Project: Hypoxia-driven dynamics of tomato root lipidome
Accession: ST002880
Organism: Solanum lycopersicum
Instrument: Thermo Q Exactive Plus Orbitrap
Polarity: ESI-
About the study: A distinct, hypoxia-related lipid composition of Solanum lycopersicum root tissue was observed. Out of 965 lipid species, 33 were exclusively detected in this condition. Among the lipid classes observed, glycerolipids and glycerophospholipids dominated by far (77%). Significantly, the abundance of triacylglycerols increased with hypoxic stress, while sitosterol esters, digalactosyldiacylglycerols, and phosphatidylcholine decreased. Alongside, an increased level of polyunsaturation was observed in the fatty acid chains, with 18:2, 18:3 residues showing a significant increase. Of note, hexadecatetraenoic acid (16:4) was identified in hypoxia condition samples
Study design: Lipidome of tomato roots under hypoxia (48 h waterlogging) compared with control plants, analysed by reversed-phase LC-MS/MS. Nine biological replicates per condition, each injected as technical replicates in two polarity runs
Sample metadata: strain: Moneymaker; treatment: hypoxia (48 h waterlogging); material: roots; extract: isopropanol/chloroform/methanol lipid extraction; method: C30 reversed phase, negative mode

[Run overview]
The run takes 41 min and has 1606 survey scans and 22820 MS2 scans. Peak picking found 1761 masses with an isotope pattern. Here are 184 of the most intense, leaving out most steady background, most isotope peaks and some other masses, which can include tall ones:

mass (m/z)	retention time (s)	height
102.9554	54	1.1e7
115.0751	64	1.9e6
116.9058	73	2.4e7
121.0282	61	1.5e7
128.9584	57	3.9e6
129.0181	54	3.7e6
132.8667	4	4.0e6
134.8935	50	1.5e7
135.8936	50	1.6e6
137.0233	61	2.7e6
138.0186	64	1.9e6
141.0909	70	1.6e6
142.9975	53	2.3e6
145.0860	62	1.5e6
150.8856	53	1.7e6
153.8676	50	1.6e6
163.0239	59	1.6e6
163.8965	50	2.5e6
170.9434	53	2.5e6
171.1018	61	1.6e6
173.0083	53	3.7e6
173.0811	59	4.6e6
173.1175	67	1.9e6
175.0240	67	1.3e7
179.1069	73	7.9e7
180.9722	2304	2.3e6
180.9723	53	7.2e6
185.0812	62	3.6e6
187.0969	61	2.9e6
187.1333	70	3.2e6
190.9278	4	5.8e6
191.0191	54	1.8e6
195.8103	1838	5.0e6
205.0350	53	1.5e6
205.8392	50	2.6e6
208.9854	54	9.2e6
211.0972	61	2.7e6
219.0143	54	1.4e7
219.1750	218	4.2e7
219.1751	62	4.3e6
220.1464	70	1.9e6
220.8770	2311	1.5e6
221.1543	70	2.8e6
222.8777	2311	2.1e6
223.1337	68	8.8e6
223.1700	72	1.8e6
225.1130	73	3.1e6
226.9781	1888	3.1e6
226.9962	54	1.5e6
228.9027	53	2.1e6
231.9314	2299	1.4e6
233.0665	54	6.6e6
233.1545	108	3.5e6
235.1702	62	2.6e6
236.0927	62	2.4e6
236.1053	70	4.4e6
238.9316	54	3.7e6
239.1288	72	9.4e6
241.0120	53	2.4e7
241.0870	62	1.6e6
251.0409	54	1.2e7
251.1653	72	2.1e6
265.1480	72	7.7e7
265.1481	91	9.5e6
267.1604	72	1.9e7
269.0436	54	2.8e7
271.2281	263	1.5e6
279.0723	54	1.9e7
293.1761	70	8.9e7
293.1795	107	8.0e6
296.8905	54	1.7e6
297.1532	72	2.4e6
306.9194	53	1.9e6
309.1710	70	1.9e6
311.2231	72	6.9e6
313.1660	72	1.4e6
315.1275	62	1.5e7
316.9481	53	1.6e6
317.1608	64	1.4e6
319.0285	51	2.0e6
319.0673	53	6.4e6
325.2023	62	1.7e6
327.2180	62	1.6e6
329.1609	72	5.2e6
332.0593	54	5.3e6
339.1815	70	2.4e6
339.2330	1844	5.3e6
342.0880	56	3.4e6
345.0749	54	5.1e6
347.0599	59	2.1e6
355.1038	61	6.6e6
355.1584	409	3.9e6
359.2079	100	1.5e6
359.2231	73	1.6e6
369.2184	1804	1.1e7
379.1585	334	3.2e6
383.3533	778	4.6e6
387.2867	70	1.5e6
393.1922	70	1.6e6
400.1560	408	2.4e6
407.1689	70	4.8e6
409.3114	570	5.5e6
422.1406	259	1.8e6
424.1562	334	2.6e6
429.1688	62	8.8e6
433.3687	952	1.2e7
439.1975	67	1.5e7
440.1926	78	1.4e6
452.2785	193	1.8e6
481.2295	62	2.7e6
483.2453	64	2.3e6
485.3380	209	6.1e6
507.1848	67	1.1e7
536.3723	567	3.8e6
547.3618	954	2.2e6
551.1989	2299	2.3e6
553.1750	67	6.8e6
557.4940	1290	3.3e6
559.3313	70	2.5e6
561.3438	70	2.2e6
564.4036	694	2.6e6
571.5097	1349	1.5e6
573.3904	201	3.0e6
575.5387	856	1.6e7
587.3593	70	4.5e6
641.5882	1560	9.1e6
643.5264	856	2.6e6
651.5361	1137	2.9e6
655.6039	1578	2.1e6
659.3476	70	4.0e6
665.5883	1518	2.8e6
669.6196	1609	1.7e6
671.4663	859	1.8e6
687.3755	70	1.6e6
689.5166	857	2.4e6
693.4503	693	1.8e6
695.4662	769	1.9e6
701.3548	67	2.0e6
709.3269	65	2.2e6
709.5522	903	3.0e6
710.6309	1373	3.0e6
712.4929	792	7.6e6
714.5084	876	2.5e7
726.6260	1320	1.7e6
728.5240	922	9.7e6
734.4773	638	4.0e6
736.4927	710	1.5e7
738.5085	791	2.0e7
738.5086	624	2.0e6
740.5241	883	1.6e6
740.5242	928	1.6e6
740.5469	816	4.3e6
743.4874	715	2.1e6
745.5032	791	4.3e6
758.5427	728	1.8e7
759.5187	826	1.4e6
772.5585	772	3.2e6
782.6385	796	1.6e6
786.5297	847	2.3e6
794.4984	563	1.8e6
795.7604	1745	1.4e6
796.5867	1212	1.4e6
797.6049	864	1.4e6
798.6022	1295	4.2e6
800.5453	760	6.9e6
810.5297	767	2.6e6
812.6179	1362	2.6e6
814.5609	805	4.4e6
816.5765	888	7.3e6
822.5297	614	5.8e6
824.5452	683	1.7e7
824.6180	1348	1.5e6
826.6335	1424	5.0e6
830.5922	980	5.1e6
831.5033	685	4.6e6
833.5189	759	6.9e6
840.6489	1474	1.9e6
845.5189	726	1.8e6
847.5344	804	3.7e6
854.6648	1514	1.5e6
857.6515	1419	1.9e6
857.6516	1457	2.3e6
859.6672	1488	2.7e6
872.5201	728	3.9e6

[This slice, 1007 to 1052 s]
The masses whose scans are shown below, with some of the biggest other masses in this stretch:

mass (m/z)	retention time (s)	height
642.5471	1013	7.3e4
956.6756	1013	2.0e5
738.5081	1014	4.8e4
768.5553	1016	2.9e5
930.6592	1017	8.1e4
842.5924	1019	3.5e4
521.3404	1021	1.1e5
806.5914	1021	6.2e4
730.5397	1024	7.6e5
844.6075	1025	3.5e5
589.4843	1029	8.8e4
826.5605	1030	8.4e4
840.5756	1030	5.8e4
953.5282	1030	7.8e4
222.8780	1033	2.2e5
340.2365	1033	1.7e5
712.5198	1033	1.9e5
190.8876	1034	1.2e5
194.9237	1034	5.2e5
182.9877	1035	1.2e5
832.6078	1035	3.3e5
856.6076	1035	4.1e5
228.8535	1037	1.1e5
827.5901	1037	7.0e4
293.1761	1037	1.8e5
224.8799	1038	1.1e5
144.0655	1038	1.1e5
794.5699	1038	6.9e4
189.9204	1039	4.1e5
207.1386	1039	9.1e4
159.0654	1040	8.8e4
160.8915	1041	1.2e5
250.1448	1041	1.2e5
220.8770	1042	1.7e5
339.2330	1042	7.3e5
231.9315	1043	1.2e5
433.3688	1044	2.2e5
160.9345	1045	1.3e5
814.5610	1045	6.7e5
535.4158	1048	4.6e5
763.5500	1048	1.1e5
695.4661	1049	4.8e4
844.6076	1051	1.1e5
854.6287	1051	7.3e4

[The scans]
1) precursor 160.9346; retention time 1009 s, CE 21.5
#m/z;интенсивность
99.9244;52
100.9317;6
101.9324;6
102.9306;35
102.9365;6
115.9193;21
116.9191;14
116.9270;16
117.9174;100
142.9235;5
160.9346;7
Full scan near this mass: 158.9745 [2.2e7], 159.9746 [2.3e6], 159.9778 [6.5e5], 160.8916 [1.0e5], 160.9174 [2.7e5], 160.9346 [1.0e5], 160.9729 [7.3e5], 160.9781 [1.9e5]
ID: Reads as inorganic or metal-containing ion. Estimated probability 0.80. The spectrum may be mixed.

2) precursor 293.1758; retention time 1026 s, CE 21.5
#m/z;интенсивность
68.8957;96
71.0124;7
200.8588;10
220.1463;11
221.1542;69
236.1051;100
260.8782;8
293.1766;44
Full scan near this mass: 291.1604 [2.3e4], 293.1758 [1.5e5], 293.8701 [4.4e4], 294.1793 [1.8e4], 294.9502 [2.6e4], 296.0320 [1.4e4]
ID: Composition C17H25O4-; not identified further. This scan alone may not settle the call. Estimated probability 0.96.
Peaks:
m/z 220.1463 C14H20O2-•
m/z 221.1542 C14H21O2- loss of C3H4O2
m/z 236.1051 C13H16O4-•
m/z 293.1766 C17H25O4- precursor

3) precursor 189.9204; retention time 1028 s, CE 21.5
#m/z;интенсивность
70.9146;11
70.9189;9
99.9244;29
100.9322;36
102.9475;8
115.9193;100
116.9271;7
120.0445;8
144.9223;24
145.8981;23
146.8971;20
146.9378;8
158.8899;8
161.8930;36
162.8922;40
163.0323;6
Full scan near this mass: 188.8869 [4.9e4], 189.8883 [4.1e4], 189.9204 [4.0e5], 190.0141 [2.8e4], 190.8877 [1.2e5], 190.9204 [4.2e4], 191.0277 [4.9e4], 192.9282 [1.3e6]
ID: Reads as inorganic or metal-containing ion. Estimated probability 0.80.

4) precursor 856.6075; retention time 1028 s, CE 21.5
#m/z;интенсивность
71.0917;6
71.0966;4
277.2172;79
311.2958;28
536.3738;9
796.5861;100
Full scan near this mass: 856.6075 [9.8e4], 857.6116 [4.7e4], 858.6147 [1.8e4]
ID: Fragments are those of a phosphatidylcholine. Mass fits PC 18:3_20:0, C46H86NO8P, as [M+HCOO]-.
Peaks:
m/z 277.2172 C18H29O2-
m/z 311.2958 C20H39O2-
m/z 796.5861 C45H83NO8P- loss of C2H4O2

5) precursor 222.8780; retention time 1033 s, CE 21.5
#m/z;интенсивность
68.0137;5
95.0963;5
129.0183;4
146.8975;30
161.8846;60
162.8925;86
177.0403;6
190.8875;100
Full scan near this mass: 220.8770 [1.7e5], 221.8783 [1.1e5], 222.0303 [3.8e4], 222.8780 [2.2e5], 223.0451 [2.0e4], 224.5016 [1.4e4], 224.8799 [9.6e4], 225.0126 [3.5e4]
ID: Reads as inorganic or metal-containing ion. Estimated probability 0.80.

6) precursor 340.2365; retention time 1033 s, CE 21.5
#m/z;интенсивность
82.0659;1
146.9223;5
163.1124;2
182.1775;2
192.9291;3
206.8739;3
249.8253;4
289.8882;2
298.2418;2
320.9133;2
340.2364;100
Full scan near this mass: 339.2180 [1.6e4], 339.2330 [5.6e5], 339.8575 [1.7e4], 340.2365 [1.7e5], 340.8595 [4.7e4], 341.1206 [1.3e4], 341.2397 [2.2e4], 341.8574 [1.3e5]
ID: Composition C23H31O2-; not identified further. What was isolated is the M+1 isotope of that ion.

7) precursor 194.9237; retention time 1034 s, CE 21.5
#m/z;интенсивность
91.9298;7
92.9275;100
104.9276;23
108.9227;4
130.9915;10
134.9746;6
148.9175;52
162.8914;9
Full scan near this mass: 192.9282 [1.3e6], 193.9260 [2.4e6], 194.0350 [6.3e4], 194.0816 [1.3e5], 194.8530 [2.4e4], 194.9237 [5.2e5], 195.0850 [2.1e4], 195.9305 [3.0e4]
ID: Reads as inorganic or metal-containing ion. Estimated probability 0.80.

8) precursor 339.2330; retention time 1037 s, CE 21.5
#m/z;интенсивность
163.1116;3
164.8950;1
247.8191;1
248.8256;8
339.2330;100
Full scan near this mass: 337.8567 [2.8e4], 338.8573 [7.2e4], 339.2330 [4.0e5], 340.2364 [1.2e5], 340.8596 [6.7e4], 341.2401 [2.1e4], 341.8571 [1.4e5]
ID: Composition C23H31O2-; not identified further.

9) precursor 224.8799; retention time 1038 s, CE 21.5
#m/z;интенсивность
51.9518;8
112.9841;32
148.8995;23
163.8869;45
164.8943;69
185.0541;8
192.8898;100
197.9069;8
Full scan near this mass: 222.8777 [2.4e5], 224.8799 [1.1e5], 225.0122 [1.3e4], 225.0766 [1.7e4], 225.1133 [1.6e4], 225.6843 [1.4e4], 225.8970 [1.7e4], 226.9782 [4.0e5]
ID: Reads as inorganic or metal-containing ion. Estimated probability 0.80.

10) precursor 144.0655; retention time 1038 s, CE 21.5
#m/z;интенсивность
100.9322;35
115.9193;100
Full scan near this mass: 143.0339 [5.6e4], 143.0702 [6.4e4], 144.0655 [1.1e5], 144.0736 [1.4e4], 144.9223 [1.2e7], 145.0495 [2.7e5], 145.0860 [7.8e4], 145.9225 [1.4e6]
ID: Reads as inorganic or metal-containing ion. Estimated probability 0.80.

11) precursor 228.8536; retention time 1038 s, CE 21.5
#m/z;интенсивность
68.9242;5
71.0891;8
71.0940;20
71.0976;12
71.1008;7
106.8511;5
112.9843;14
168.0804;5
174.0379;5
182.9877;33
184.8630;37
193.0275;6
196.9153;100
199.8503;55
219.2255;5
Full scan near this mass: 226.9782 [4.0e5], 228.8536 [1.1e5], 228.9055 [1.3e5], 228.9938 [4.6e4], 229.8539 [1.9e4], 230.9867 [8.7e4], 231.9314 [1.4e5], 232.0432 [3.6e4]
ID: Reads as inorganic or metal-containing ion. Estimated probability 0.80. The spectrum may be mixed.

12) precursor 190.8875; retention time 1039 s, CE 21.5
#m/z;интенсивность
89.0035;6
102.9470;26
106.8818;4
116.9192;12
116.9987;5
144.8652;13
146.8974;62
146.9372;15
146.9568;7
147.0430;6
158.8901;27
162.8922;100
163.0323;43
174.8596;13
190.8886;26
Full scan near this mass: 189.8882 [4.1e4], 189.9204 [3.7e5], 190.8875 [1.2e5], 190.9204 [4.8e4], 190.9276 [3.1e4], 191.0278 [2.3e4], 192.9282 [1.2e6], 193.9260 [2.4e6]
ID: Reads as inorganic or metal-containing ion. Estimated probability 0.80.

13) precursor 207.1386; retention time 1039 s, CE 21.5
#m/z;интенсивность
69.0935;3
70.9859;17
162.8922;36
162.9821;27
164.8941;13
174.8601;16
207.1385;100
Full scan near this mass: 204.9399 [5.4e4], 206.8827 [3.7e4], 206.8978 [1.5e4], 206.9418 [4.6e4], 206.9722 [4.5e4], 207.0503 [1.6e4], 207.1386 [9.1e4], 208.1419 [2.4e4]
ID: Reads as inorganic or metal-containing ion. Estimated probability 0.80. The spectrum may be mixed.

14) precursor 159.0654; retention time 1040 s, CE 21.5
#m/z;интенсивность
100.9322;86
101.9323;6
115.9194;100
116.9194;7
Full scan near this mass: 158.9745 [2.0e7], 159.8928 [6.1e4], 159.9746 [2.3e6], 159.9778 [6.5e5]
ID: Reads as inorganic or metal-containing ion. Estimated probability 0.80. The spectrum may be mixed.

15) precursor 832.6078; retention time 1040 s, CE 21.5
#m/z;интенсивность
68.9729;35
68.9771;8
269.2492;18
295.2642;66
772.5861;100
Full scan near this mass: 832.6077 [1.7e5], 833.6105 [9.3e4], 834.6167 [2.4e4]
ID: Fragments are those of a phosphatidylcholine. Mass fits PC 17:0_19:1, C44H86NO8P, as [M+HCOO]-.
Peaks:
m/z 269.2492 C17H33O2-
m/z 295.2642 C19H35O2-
m/z 772.5861 C43H83NO8P- loss of C2H4O2

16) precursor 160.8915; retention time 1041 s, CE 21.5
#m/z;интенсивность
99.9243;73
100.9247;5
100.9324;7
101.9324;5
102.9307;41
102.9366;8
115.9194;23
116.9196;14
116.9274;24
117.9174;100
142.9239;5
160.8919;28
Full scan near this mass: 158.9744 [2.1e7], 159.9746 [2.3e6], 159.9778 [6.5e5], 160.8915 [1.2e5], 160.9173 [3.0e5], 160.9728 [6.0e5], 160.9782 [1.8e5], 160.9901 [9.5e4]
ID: Reads as inorganic or metal-containing ion. Estimated probability 0.80. The spectrum may be mixed.

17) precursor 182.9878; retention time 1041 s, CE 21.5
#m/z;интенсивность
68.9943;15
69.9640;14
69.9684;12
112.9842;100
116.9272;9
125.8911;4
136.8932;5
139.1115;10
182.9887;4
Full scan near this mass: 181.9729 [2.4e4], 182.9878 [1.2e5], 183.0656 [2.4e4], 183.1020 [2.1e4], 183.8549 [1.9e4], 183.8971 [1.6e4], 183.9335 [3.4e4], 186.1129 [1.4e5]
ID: Reads as inorganic or metal-containing ion. Estimated probability 0.80.

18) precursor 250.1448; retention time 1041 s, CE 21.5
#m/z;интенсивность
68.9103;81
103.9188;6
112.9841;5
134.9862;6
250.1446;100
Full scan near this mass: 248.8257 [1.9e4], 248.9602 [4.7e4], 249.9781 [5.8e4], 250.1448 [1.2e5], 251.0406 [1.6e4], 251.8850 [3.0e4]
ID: Reads as inorganic or metal-containing ion. This scan alone may not settle the call. Estimated probability 0.78.

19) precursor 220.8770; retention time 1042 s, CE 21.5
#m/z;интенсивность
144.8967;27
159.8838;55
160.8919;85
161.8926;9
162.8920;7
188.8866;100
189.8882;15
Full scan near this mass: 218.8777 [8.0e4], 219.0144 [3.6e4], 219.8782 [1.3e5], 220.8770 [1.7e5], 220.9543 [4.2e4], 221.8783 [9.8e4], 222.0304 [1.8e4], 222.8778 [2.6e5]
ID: Reads as inorganic or metal-containing ion. Estimated probability 0.80.

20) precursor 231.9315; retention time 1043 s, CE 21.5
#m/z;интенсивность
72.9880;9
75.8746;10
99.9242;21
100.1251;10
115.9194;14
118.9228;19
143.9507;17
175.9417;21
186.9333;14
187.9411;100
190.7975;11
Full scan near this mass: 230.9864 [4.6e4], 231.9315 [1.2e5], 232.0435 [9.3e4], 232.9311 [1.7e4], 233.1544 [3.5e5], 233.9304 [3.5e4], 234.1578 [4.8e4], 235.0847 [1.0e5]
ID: Reads as inorganic or metal-containing ion. Estimated probability 0.80.

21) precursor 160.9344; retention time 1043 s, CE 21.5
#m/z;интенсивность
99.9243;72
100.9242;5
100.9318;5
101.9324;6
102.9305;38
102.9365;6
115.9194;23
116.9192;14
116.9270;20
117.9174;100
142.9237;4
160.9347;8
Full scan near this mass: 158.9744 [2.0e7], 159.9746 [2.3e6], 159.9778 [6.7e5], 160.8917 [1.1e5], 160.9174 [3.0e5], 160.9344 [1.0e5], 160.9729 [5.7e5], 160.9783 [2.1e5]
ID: Reads as inorganic or metal-containing ion. Estimated probability 0.80. The spectrum may be mixed.

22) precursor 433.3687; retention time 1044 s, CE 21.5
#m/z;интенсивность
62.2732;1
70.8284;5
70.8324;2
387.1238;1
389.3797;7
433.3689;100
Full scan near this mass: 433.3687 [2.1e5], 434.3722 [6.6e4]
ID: Composition C28H49O3-; not identified further. This scan alone may not settle the call.

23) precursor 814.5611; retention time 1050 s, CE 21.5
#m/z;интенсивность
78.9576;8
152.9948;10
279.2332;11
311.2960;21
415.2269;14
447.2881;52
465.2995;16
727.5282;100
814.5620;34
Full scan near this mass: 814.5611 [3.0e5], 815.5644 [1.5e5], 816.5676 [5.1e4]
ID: PS 18:2_20:0, C44H82NO10P, [M-H]-; phosphatidylserine by its class-specific fragments. Chain lengths come from the fragments; sn-positions and double-bond positions are open.
Peaks:
m/z 279.2332 C18H31O2-
m/z 311.2960 C20H39O2-
m/z 415.2269 C28H31O3-
m/z 447.2881 C23H44O6P-
m/z 465.2995 C23H46O7P-
m/z 727.5282 C41H76O8P- loss of C3H5NO2
m/z 814.5620 C44H81NO10P- precursor

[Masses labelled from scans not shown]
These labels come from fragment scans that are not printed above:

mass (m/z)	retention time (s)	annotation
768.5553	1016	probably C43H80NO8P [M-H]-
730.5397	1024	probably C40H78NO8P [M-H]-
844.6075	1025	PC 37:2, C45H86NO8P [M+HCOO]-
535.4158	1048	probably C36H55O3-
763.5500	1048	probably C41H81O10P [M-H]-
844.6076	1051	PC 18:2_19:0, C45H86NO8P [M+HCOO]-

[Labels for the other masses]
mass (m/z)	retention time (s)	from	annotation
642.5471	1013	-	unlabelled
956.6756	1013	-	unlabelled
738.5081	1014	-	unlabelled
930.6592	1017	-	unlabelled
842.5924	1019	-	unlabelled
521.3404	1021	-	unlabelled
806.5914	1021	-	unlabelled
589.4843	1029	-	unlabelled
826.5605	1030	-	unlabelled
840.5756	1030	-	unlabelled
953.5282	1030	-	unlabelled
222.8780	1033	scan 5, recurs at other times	probably an inorganic or metal-containing ion (perhaps background, or a peak's tail)
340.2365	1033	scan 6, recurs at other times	perhaps an isotope peak of C23H31O2- (perhaps background, or a peak's tail)
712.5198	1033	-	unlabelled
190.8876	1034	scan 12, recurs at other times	probably an inorganic or metal-containing ion (perhaps background, or a peak's tail)
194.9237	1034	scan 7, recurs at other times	probably an inorganic or metal-containing ion (perhaps background, or a peak's tail)
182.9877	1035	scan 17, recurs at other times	probably an inorganic or metal-containing ion (perhaps background, or a peak's tail)
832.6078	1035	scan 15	PC 17:0_19:1, C44H86NO8P [M+HCOO]-
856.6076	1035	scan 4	PC 18:3_20:0, C46H86NO8P [M+HCOO]-
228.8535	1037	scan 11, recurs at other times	probably an inorganic or metal-containing ion (perhaps background, or a peak's tail)
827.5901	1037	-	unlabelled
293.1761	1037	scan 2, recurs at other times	probably C17H25O4- (perhaps background, or a peak's tail)
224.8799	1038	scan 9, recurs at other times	probably an inorganic or metal-containing ion (perhaps background, or a peak's tail)
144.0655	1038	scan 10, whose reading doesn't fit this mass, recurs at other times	unlabelled (perhaps background, or a peak's tail)
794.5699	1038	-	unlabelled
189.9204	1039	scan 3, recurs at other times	probably an inorganic or metal-containing ion (perhaps background, or a peak's tail)
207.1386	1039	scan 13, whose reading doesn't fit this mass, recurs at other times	unlabelled (perhaps background, or a peak's tail)
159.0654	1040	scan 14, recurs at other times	probably an inorganic or metal-containing ion (perhaps background, or a peak's tail)
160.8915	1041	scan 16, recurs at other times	probably an inorganic or metal-containing ion (perhaps background, or a peak's tail)
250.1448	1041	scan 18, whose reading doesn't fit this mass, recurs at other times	unlabelled (perhaps background, or a peak's tail)
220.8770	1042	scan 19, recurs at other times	probably an inorganic or metal-containing ion (perhaps background, or a peak's tail)
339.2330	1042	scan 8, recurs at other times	probably C23H31O2- (perhaps background, or a peak's tail)
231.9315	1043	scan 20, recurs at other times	probably an inorganic or metal-containing ion (perhaps background, or a peak's tail)
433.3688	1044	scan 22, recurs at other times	probably C28H49O3- (perhaps background, or a peak's tail)
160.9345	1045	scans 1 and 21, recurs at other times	probably an inorganic or metal-containing ion (perhaps background, or a peak's tail)
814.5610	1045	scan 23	PS 18:2_20:0, C44H82NO10P [M-H]-
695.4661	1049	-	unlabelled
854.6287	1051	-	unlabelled